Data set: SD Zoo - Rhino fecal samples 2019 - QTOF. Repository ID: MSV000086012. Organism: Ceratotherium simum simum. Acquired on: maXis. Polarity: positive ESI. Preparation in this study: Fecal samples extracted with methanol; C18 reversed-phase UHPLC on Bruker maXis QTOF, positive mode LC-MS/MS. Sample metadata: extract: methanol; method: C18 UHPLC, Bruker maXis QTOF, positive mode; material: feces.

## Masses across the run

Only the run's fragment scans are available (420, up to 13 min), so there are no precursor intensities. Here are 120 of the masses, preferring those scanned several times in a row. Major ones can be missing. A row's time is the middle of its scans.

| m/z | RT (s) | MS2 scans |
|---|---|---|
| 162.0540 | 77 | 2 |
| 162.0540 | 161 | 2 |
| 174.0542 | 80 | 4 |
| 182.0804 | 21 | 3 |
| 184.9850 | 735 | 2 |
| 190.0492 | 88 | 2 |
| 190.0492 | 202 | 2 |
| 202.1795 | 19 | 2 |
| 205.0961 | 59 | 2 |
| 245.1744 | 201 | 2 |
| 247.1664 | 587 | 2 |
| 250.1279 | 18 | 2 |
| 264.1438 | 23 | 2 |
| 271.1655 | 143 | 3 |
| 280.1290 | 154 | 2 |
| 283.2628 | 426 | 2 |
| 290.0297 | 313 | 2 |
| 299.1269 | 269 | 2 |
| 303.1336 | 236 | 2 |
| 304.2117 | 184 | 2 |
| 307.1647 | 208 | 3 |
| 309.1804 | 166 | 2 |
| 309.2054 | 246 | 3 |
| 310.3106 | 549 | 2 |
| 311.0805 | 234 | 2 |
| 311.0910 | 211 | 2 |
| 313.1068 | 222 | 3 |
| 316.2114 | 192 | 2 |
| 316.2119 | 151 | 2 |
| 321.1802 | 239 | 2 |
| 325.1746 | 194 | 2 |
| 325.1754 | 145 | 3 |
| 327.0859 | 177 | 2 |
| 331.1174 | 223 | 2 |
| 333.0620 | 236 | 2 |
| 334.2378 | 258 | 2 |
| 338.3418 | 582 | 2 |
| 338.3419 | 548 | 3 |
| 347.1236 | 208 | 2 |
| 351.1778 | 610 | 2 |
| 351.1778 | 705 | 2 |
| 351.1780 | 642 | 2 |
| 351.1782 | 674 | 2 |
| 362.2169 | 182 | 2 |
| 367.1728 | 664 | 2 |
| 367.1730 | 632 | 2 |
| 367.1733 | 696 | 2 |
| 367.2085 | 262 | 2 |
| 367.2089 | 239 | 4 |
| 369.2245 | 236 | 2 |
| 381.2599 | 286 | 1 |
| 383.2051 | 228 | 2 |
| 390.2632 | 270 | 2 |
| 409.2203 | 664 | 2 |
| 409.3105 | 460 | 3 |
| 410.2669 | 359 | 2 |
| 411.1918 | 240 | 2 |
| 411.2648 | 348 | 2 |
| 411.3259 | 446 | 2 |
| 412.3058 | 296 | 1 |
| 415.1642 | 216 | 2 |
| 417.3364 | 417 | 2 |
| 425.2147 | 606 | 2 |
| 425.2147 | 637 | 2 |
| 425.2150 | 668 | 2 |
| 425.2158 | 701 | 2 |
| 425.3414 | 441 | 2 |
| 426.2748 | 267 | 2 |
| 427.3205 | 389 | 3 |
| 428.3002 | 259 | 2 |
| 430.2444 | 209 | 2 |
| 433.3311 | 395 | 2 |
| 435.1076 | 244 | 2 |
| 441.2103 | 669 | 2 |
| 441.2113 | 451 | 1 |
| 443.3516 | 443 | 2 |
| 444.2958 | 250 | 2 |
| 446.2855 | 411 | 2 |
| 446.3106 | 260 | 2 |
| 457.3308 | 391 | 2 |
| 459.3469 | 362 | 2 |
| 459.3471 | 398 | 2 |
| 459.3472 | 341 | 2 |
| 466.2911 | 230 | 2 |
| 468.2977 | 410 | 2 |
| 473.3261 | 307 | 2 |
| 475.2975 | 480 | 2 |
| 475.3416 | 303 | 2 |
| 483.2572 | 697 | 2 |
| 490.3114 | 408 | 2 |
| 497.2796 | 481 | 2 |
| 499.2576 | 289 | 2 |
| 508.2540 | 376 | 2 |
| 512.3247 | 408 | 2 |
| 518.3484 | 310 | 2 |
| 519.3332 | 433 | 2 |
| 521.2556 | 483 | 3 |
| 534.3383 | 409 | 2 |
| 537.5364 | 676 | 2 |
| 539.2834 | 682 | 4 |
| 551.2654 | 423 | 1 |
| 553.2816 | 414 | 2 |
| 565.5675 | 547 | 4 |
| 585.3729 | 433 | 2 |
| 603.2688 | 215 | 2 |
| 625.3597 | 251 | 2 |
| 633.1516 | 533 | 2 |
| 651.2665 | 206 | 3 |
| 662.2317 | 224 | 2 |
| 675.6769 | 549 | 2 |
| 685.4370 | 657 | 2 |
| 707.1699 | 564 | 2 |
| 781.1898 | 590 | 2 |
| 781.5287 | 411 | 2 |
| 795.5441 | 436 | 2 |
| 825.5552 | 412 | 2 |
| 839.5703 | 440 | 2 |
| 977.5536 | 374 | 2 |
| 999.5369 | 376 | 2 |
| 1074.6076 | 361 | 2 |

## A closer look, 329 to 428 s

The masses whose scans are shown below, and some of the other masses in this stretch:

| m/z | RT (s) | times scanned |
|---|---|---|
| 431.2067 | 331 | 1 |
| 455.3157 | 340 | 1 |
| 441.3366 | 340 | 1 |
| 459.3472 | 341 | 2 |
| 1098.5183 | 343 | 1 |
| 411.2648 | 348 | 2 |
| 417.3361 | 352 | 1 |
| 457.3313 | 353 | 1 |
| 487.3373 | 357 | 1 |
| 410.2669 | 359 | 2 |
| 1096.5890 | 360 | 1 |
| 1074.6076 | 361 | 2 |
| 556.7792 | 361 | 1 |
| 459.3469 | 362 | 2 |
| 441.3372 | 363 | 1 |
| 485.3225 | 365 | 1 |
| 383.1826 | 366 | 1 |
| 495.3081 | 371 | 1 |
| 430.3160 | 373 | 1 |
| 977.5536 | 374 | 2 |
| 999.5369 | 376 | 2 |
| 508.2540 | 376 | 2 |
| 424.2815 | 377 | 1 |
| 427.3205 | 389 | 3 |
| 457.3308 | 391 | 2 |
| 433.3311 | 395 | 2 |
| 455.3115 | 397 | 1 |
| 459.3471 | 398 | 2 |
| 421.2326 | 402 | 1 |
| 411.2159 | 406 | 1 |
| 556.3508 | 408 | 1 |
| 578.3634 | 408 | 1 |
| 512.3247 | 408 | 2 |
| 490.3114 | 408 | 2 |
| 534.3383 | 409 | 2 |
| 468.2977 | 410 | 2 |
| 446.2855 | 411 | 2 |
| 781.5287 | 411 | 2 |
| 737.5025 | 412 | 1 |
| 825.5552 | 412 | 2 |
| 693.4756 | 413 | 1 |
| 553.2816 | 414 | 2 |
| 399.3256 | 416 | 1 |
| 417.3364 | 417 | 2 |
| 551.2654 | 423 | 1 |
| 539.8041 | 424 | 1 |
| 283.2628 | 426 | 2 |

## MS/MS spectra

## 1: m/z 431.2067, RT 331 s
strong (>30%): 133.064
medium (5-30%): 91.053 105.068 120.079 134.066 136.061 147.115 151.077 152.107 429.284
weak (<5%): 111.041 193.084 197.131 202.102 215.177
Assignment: Ion formula probably C24H31O7+. A better scan would help confirm this. Confidence 0.81.
Peak formulas, by exact mass: 91.053: C7H7+ | 105.068: C8H9+ | 133.064: C9H9O+ | 147.115: C11H15+ | 197.131: C15H17+

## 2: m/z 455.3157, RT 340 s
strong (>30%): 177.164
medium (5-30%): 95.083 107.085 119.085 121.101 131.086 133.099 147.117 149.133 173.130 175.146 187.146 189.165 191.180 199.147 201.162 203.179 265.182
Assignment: Ion formula probably C29H43O4+. A better scan would help confirm this. Confidence 0.85.
Peak formulas, by exact mass: 95.083: C7H11+ | 107.085: C8H11+ | 119.085: C9H11+ | 121.101: C9H13+ | 131.086: C10H11+ | 133.099: C10H13+ | 147.117: C11H15+ | 149.133: C11H17+ | 173.130: C13H17+ | 175.146: C13H19+ | 177.164: C13H21+ | 187.146: C14H19+ | 189.165: C14H21+ | 191.180: C14H23+ | 199.147: C15H19+ | 201.162: C15H21+ | 203.179: C15H23+

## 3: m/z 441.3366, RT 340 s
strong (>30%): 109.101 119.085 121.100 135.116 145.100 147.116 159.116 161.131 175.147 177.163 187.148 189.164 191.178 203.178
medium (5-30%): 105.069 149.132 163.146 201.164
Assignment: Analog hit: arjunic acid | CC1(C)CCC2(C(=O)O)CCC3(C)C(=CCC4C5(C)CC(O)C(O)C(C)(C)C5CCC43C)C2C1O | [M+H-H2O]+ | delta -30.0106 | -CH2O. Ion formula C29H45O3+. The scaffold is a hypothesis.
Peak formulas, by exact mass: 105.069: C8H9+ | 109.101: C8H13+ | 119.085: C9H11+ | 121.100: C9H13+ | 135.116: C10H15+ | 145.100: C11H13+ | 147.116: C11H15+ | 149.132: C11H17+ | 159.116: C12H15+ | 161.131: C12H17+ | 163.146: C12H19+ | 175.147: C13H19+ | 177.163: C13H21+ | 187.148: C14H19+ | 189.164: C14H21+ | 191.178: C14H23+ | 201.164: C15H21+ | 203.178: C15H23+

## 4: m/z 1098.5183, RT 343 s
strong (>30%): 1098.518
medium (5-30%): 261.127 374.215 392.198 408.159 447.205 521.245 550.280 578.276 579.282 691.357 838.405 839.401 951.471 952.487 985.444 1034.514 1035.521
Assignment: Ion formula C56H76N9O10S2+; adduct and structure open. Confidence 0.92.

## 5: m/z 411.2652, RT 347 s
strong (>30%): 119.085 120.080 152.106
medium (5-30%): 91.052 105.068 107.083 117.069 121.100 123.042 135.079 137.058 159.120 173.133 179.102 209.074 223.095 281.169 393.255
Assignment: C25H35N2O3+; most likely C25H34N2O3 as [M+H]+. No structure assigned. A better scan would help confirm this. Confidence 0.91.
Candidates for C25H34N2O3 [M+H]+, with the chance of each: CCCCCCC(=O)NC(Cc1ccccc1)C(=O)NC(CO)Cc1ccccc1 (in silico), p=16% | something else, p=84%
Peak formulas, by exact mass: 105.068: C8H9+ | 107.083: C8H11+ | 117.069: C9H9+ | 119.085: C9H11+ | 120.080: C8H10N+ | 121.100: C9H13+ | 123.042: C7H7O2+ | 135.079: C9H11O+ | 137.058: C8H9O2+ | 152.106: C9H14NO+ | 173.133: C13H17+ | 393.255: C25H33N2O2+

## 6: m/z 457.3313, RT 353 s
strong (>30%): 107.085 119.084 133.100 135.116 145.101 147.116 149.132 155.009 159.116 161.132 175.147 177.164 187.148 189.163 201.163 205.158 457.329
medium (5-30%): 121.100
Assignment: C29H45O4+; most likely C29H44O4 as [M+H]+. No structure assigned. Confidence 0.80.
Candidates for C29H44O4 [M+H]+, with the chance of each: 30-Norhederagenin, C=C1CCC2(C(=O)O)CCC3(C)C(=CCC4C5(C)CCC(O)C(C)(CO)C5CCC43C)C2C1, p=9% | CC1CCCC2(C(=O)O)CCC3(C)C(=CCC4C5(C)CC(O)C(=O)C(C)(C)C5CCC43C)C12, p=4% | something else, p=87%
Peak formulas, by exact mass: 107.085: C8H11+ | 119.084: C9H11+ | 121.100: C9H13+ | 133.100: C10H13+ | 135.116: C10H15+ | 145.101: C11H13+ | 147.116: C11H15+ | 149.132: C11H17+ | 159.116: C12H15+ | 161.132: C12H17+ | 175.147: C13H19+ | 177.164: C13H21+ | 187.148: C14H19+ | 189.163: C14H21+ | 201.163: C15H21+ | 205.158: C14H21O+ | 457.329: precursor

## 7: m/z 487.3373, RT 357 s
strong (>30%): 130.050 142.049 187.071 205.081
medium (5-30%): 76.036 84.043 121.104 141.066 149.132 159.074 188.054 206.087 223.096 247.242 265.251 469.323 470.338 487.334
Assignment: C25H47N2O7+; most likely C25H46N2O7 as [M+H]+. No structure assigned. Confidence 0.81.
Candidates for C25H46N2O7 [M+H]+, with the chance of each: CCCCCCC(O)CCCCCCCCCCC(=O)NC(CCC(=O)NCC(=O)O)C(=O)O (in silico), p=17% | something else, p=83%
Peak formulas, by exact mass: 84.043: C4H6NO+ | 130.050: C5H8NO3+ | 141.066: C6H9N2O2+ | 142.049: C6H8NO3+ | 149.132: C11H17+ | 159.074: C6H11N2O3+ | 187.071: C7H11N2O4+ | 188.054: C7H10NO5+ | 205.081: C7H13N2O5+ | 223.096: C12H15O4+ | 247.242: C18H31+ | 265.251: C18H33O+ | 469.323: C25H45N2O6+ | 487.334: precursor

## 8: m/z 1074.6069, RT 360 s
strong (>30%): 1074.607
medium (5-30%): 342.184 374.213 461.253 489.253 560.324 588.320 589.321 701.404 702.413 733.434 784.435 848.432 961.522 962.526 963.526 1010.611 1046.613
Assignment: C56H84N9O10S+; most likely C56H83N9O10S as [M+H]+. No structure assigned. Confidence 0.96.
Candidates for C56H83N9O10S [M+H]+, with the chance of each: CCC(C)C1N=C(O)C(CC(C)C)N=C(O)C(CC[S+](C)[O-])N=C(O)C(C(C)CC)N=C(O)C(C(C)C)N=C(O)C(Cc2ccccc2)N=C(O)C(Cc2ccccc2)N=C(O)C2CCCN2C(=O)C2CCCN2C1=O, p=49% | Cyclolinopeptide C, CCC(C)C1NC(=O)C(CC[S+](C)[O-])NC(=O)C(C(C)CC)NC(=O)C(C(C)C)NC(=O)C(Cc2ccccc2)NC(=O)C(Cc2ccccc2)NC(=O)C2CCCN2C(=O)C2CCCN2C(=O)C(C(C)CC)NC1=O, p=18% | something else, p=33%
Peak formulas, by exact mass: 1046.613: C55H84N9O9S+ | 1074.607: precursor

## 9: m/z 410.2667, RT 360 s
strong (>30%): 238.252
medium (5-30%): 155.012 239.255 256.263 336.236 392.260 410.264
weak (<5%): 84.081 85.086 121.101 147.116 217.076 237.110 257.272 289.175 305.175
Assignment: C19H41NO6P+; most likely C19H40NO6P as [M+H]+. No structure assigned. Confidence 0.79.
Peak formulas, by exact mass: 238.252: C16H32N+ | 256.263: C16H34NO+ | 410.264: precursor

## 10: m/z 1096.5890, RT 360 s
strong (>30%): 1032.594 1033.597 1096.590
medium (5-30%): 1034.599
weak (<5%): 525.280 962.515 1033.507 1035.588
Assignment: Comes out with scan 8, and the two masses fit one molecule, C56H83N9O10S, as [M+H]+ there and [M+Na]+ here. Tentatively CCC(C)C1N=C(O)C(CC(C)C)N=C(O)C(CC[S+](C)[O-])N=C(O)C(C(C)CC)N=C(O)C(C(C)C)N=C(O)C(Cc2ccccc2)N=C(O)C(Cc2ccccc2)N=C(O)C2CCCN2C(=O)C2CCCN2C1=O or a related isomer (C56H83N9O10S, [M+Na]+). Confidence 0.51.
Candidates for C56H83N9O10S [M+Na]+, with the chance of each: CCC(C)C1N=C(O)C(CC(C)C)N=C(O)C(CC[S+](C)[O-])N=C(O)C(C(C)CC)N=C(O)C(C(C)C)N=C(O)C(Cc2ccccc2)N=C(O)C(Cc2ccccc2)N=C(O)C2CCCN2C(=O)C2CCCN2C1=O, p=26% | Cyclolinopeptide C, CCC(C)C1NC(=O)C(CC[S+](C)[O-])NC(=O)C(C(C)CC)NC(=O)C(C(C)C)NC(=O)C(Cc2ccccc2)NC(=O)C(Cc2ccccc2)NC(=O)C2CCCN2C(=O)C2CCCN2C(=O)C(C(C)CC)NC1=O, p=14% | something else, p=60%
Peak formulas, by exact mass: 1033.597: C56H82N8NaO9+ | 1096.590: precursor

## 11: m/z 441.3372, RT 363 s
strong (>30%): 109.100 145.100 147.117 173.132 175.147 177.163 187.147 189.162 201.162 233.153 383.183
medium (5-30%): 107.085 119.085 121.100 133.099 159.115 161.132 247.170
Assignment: Ion formula C29H45O3+; adduct and structure open. Confidence 1.00.
Peak formulas, by exact mass: 107.085: C8H11+ | 109.100: C8H13+ | 119.085: C9H11+ | 121.100: C9H13+ | 133.099: C10H13+ | 145.100: C11H13+ | 147.117: C11H15+ | 159.115: C12H15+ | 161.132: C12H17+ | 173.132: C13H17+ | 175.147: C13H19+ | 177.163: C13H21+ | 187.147: C14H19+ | 189.162: C14H21+ | 201.162: C15H21+ | 233.153: C15H21O2+ | 247.170: C16H23O2+

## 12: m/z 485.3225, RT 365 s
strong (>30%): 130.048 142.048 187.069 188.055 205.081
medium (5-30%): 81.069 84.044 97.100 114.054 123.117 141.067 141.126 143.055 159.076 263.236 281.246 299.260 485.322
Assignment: C25H45N2O7+; most likely C25H44N2O7 as [M+H]+. No structure assigned. Confidence 0.98.
Peak formulas, by exact mass: 81.069: C6H9+ | 84.044: C4H6NO+ | 97.100: C7H13+ | 114.054: C5H8NO2+ | 123.117: C9H15+ | 130.048: C5H8NO3+ | 141.067: C6H9N2O2+ | 141.126: C9H17O+ | 142.048: C6H8NO3+ | 159.076: C6H11N2O3+ | 187.069: C7H11N2O4+ | 188.055: C7H10NO5+ | 205.081: C7H13N2O5+ | 263.236: C18H31O+ | 281.246: C18H33O2+ | 485.322: precursor

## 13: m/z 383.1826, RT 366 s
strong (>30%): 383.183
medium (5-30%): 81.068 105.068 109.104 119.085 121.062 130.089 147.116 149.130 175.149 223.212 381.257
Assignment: C21H28NaO5+; most likely C21H28O5 as [M+Na]+. No structure assigned.

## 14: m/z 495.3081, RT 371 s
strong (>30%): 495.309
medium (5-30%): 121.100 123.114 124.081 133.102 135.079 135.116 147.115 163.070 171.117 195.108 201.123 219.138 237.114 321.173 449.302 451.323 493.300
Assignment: C29H44NaO5+; most likely C29H44O5 as [M+Na]+. No structure assigned. Another ion of the same compound would help confirm this. Confidence 0.90.
Peak formulas, by exact mass: 133.102: C10H13+ | 135.116: C10H15+ | 163.070: C8H12NaO2+ | 171.117: C13H15+ | 201.123: C12H18NaO+ | 219.138: C14H19O2+ | 449.302: C28H42NaO3+ | 495.309: precursor

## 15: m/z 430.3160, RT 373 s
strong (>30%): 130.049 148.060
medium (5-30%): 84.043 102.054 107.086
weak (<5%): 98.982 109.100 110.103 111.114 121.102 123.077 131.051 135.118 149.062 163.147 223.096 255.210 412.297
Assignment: Tentatively 2-(12-hydroxyoctadecanoylamino)pentanedioic acid, CCCCCCC(O)CCCCCCCCCCC(=O)NC(CCC(=O)O)C(=O)O or a related isomer (C23H43NO6, [M+H]+). Confidence 0.53. Class: Carboxylic acids and derivatives.
Candidates for C23H43NO6 [M+H]+, with the chance of each: 2-(12-hydroxyoctadecanoylamino)pentanedioic acid, CCCCCCC(O)CCCCCCCCCCC(=O)NC(CCC(=O)O)C(=O)O, p=33% | 3-hydroxyoctadecanoyl glutamic acid, CCCCCCCCCCCCCCCC(O)CC(=O)NC(CCC(=O)O)C(=O)O (in silico), p=6% | something else, p=61%
Peak formulas, by exact mass: 84.043: C4H6NO+ | 102.054: C4H8NO2+ | 107.086: C8H11+ | 109.100: C8H13+ | 121.102: C9H13+ | 130.049: C5H8NO3+ | 148.060: C5H10NO4+ | 163.147: C12H19+ | 223.096: C12H15O4+

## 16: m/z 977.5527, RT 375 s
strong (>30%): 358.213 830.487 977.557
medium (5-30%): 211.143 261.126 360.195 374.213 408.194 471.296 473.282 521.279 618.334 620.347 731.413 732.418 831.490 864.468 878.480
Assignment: Tentatively Cyclolinopeptide E, CCC(C)C1NC(=O)C(Cc2ccccc2)NC(=O)C(C(C)CC)NC(=O)C2CCCN2C(=O)C(Cc2ccccc2)NC(=O)C(C(C)C)NC(=O)C(C(C)CC)NC(=O)C(CC[S+](C)[O-])NC1=O or a related isomer (C51H76N8O9S, [M+H]+). Confidence 0.52. Class: Carboxylic acids and derivatives.
Peak formulas, by exact mass: 878.480: C46H68N7O8S+ | 977.557: precursor

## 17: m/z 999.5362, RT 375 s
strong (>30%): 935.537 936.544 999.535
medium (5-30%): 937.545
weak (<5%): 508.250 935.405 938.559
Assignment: Elutes with scan 16, and together they fit one molecule, C51H76N8O9S, as [M+H]+ there and [M+Na]+ here. That would make the ion C51H76N8NaO9S+.
Candidates for C51H76N8O9S [M+Na]+, with the chance of each: CCC(C)C1N=C(O)C(Cc2ccccc2)N=C(O)C(CC(C)C)N=C(O)C2CCCN2C(=O)C(Cc2ccccc2)N=C(O)C(C(C)C)N=C(O)C(CC(C)C)N=C(O)C(CC[S+](C)[O-])N=C1O, p=43% | Cyclolinopeptide E, CCC(C)C1NC(=O)C(Cc2ccccc2)NC(=O)C(C(C)CC)NC(=O)C2CCCN2C(=O)C(Cc2ccccc2)NC(=O)C(C(C)C)NC(=O)C(C(C)CC)NC(=O)C(CC[S+](C)[O-])NC1=O, p=10% | something else, p=47%

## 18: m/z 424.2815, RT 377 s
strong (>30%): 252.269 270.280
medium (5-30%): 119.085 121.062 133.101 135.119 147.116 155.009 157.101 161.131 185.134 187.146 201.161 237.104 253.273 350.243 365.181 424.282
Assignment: Probably LPE O-15:1, C20H42NO6P, as [M+H]+. Confidence 0.86.
Peak formulas, by exact mass: 119.085: C9H11+ | 133.101: C10H13+ | 147.116: C11H15+ | 155.009: C3H8O5P+ | 157.101: C12H13+ | 161.131: C12H17+ | 187.146: C14H19+ | 201.161: C15H21+ | 252.269: C17H34N+ | 270.280: C17H36NO+ | 350.243: C17H37NO4P+ | 424.282: precursor

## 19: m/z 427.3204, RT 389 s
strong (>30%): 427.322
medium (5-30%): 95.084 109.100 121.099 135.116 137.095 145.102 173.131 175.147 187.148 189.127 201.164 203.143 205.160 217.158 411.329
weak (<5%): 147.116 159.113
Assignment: C28H43O3+; most likely C28H42O3 as [M+H]+. No structure assigned. Confidence 0.88.
Peak formulas, by exact mass: 95.084: C7H11+ | 109.100: C8H13+ | 121.099: C9H13+ | 135.116: C10H15+ | 137.095: C9H13O+ | 147.116: C11H15+ | 173.131: C13H17+ | 175.147: C13H19+ | 187.148: C14H19+ | 189.127: C13H17O+ | 201.164: C15H21+ | 203.143: C14H19O+ | 205.160: C14H21O+ | 217.158: C15H21O+ | 427.322: precursor

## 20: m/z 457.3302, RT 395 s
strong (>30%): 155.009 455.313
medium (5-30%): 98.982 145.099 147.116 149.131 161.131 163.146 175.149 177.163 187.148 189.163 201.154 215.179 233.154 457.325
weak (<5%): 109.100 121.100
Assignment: Ion formula C29H45O4+; adduct and structure open. A better scan would help confirm this.

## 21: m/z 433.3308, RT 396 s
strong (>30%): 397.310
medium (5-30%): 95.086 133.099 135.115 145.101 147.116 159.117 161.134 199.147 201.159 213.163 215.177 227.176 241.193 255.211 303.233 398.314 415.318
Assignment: Neutral formula C27H46O5 ([M+H-H2O]+); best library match trihydroxycholestanoic acid, SMILES OC1CC2CC(O)CCC2(C)C2CC(O)C3(C)C(C(C)CCCC(C)C(=O)O)CCC3C12.
Peak formulas, by exact mass: 95.086: C7H11+ | 133.099: C10H13+ | 135.115: C10H15+ | 145.101: C11H13+ | 147.116: C11H15+ | 159.117: C12H15+ | 199.147: C15H19+ | 213.163: C16H21+ | 215.177: C16H23+ | 227.176: C17H23+ | 241.193: C18H25+ | 255.211: C19H27+ | 303.233: C20H31O2+ | 397.310: C27H41O2+ | 415.318: C27H43O3+

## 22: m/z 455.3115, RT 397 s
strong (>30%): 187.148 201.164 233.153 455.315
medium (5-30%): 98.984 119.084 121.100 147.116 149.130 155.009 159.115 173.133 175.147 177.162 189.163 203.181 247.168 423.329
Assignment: Ion formula C29H43O4+; adduct and structure open. A better scan would help confirm this. Confidence 0.91.
Peak formulas, by exact mass: 119.084: C9H11+ | 121.100: C9H13+ | 147.116: C11H15+ | 149.130: C11H17+ | 159.115: C12H15+ | 173.133: C13H17+ | 175.147: C13H19+ | 177.162: C13H21+ | 187.148: C14H19+ | 189.163: C14H21+ | 201.164: C15H21+ | 233.153: C15H21O2+ | 247.168: C16H23O2+ | 455.315: precursor

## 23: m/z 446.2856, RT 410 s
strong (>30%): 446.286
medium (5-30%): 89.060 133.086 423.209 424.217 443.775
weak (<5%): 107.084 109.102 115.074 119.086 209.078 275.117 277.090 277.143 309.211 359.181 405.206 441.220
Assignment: Fragments with one fitting formula: 109.102 C8H13+, 89.060 C4H9O2+. Often a marker: 89.060 (polyethylene glycol unit); isomers are possible.

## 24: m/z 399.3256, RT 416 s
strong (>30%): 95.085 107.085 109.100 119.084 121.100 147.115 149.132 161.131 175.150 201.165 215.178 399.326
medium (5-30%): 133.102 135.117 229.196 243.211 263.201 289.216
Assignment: Ion formula C27H43O2+; adduct and structure open. Confidence 1.00.
Peak formulas, by exact mass: 95.085: C7H11+ | 107.085: C8H11+ | 109.100: C8H13+ | 119.084: C9H11+ | 121.100: C9H13+ | 133.102: C10H13+ | 135.117: C10H15+ | 147.115: C11H15+ | 149.132: C11H17+ | 161.131: C12H17+ | 201.165: C15H21+ | 215.178: C16H23+ | 229.196: C17H25+ | 243.211: C18H27+ | 263.201: C17H27O2+ | 289.216: C19H29O2+ | 399.326: precursor

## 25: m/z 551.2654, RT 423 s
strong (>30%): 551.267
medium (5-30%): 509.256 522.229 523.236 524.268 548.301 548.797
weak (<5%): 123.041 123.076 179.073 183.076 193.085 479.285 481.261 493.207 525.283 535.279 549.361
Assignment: C33H35N4O4+; most likely C33H34N4O4 as [M+H]+. No structure assigned. A better scan would help confirm this. Confidence 0.71.
Candidates for C33H34N4O4 [M+H]+, with the chance of each: CCCC1=C(C)c2cc3nc(cc4[nH]c(cc5[nH]c6c(c1n2)C(=O)OC(=O)c6c5C)C(CC)C4C)C(C(C)=O)=C3C, p=12% | CCC1=C(C)C2=NC1=CC1=NC3=C(C(=O)OC(=O)C3=C1C)C1=NC(=CC3=NC(=C2)C(CC)=C3C)C(C)C1CCCO (in silico), p=3% | something else, p=85%
Peak formulas, by exact mass: 123.076: C3H11N2O3+ | 183.076: C8H11N2O3+ | 193.085: C11H13O3+ | 481.261: C30H33N4O2+ | 493.207: C31H29N2O4+ | 509.256: C31H33N4O3+ | 522.229: C32H32N3O4+ | 523.236: C31H31N4O4+ | 551.267: precursor

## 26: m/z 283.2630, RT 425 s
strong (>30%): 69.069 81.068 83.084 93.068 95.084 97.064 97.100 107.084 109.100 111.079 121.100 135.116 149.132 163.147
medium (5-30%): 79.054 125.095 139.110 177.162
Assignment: Ion formula C18H35O2+; adduct and structure open. Confidence 1.00.
Peak formulas, by exact mass: 69.069: C5H9+ | 79.054: C6H7+ | 81.068: C6H9+ | 83.084: C6H11+ | 93.068: C7H9+ | 95.084: C7H11+ | 97.064: C6H9O+ | 97.100: C7H13+ | 107.084: C8H11+ | 109.100: C8H13+ | 111.079: C7H11O+ | 121.100: C9H13+ | 125.095: C8H13O+ | 135.116: C10H15+ | 139.110: C9H15O+ | 149.132: C11H17+

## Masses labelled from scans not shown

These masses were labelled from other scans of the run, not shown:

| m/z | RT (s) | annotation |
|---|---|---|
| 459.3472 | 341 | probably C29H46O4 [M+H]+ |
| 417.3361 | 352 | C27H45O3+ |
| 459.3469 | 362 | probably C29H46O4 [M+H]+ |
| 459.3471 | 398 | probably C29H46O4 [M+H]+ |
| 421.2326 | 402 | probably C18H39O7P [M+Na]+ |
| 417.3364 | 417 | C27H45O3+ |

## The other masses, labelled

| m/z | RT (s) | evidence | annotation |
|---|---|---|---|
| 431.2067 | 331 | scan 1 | tentatively C24H31O7+ |
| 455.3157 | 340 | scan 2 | tentatively C29H43O4+ |
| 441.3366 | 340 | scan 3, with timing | probably [M+H-H2O]+ of the molecule that gives 459.3472 (C29H46O4) |
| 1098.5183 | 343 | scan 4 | C56H76N9O10S2+ |
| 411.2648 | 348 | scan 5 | probably C25H34N2O3 [M+H]+ |
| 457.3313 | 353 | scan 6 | probably C29H44O4 [M+H]+ |
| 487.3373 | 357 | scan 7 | probably C25H46N2O7 [M+H]+ |
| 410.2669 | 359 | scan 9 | probably C19H40NO6P [M+H]+ |
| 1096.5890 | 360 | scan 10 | tentatively CCC(C)C1N=C(O)C(CC(C)C)N=C(O)C(CC[S+](C)[O-])N=C(O)C(C(C)CC)N=C(O)C(C(C)C)N=C(O)C(Cc2ccccc2)N=C(O)C(Cc2ccccc2)N=C(O)C2CCCN2C(=O)C2CCCN2C1=O or an isomer, C56H83N9O10S [M+Na]+ |
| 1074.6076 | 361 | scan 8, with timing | probably [M+H]+ of the molecule that gives 1096.5890 (C56H83N9O10S) |
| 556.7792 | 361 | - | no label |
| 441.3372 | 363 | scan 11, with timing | probably [M+H-H2O]+ of the molecule that gives 459.3469 (C29H46O4) |
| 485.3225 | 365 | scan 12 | probably C25H44N2O7 [M+H]+ |
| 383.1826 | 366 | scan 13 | probably C21H28O5 [M+Na]+ |
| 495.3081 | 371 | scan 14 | probably C29H44O5 [M+Na]+ |
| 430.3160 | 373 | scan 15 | tentatively 2-(12-hydroxyoctadecanoylamino)pentanedioic acid or an isomer, C23H43NO6 [M+H]+ |
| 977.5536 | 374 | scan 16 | tentatively Cyclolinopeptide E or an isomer, C51H76N8O9S [M+H]+ |
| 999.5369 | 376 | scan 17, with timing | probably [M+Na]+ of the molecule that gives 977.5536 (tentatively Cyclolinopeptide E or an isomer) |
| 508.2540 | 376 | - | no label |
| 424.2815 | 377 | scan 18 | likely LPE O-15:1, C20H42NO6P [M+H]+ |
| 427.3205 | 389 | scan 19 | probably C28H42O3 [M+H]+ |
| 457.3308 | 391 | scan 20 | probably C29H45O4+ |
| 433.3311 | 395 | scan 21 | putatively trihydroxycholestanoic acid, C27H46O5 [M+H-H2O]+ |
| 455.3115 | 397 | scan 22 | probably C29H43O4+ |
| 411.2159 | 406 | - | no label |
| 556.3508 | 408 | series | probably a PEG-type polymer or detergent, in a series 44.026 Da apart in neutral mass |
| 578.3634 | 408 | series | probably a PEG-type polymer or detergent, in a series 44.026 Da apart in neutral mass |
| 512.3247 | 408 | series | probably a PEG-type polymer or detergent, in a series 44.026 Da apart in neutral mass |
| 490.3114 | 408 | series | probably a PEG-type polymer or detergent, in a series 44.026 Da apart in neutral mass |
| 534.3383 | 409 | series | probably a PEG-type polymer or detergent, in a series 44.026 Da apart in neutral mass |
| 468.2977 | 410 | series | probably a PEG-type polymer or detergent, in a series 44.026 Da apart in neutral mass |
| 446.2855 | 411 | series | probably a PEG-type polymer or detergent, in a series 44.026 Da apart in neutral mass |
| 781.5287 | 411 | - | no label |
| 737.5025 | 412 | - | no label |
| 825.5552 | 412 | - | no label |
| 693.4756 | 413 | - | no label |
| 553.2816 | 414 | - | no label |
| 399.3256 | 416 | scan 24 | C27H43O2+ |
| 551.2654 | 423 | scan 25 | probably C33H34N4O4 [M+H]+ |
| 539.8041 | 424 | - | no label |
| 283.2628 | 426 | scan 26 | C18H35O2+ |

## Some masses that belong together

- At 341 s, 2 masses probably come from one molecule, C29H46O4: 459.3472 [M+H]+ and 441.3366 [M+H-H2O]+.
- At 360 s, 2 masses probably come from one molecule, tentatively CCC(C)C1N=C(O)C(CC(C)C)N=C(O)C(CC[S+](C)[O-])N=C(O)C(C(C)CC)N=C(O)C(C(C)C)N=C(O)C(Cc2ccccc2)N=C(O)C(Cc2ccccc2)N=C(O)C2CCCN2C(=O)C2CCCN2C1=O or an isomer (C56H83N9O10S): 1096.5890 [M+Na]+ and 1074.6076 [M+H]+.
- At 362 s, 2 masses probably come from one molecule, C29H46O4: 459.3469 [M+H]+ and 441.3372 [M+H-H2O]+.
- At 374 s, 2 masses probably come from one molecule, tentatively Cyclolinopeptide E or an isomer (C51H76N8O9S): 977.5536 [M+H]+ and 999.5369 [M+Na]+.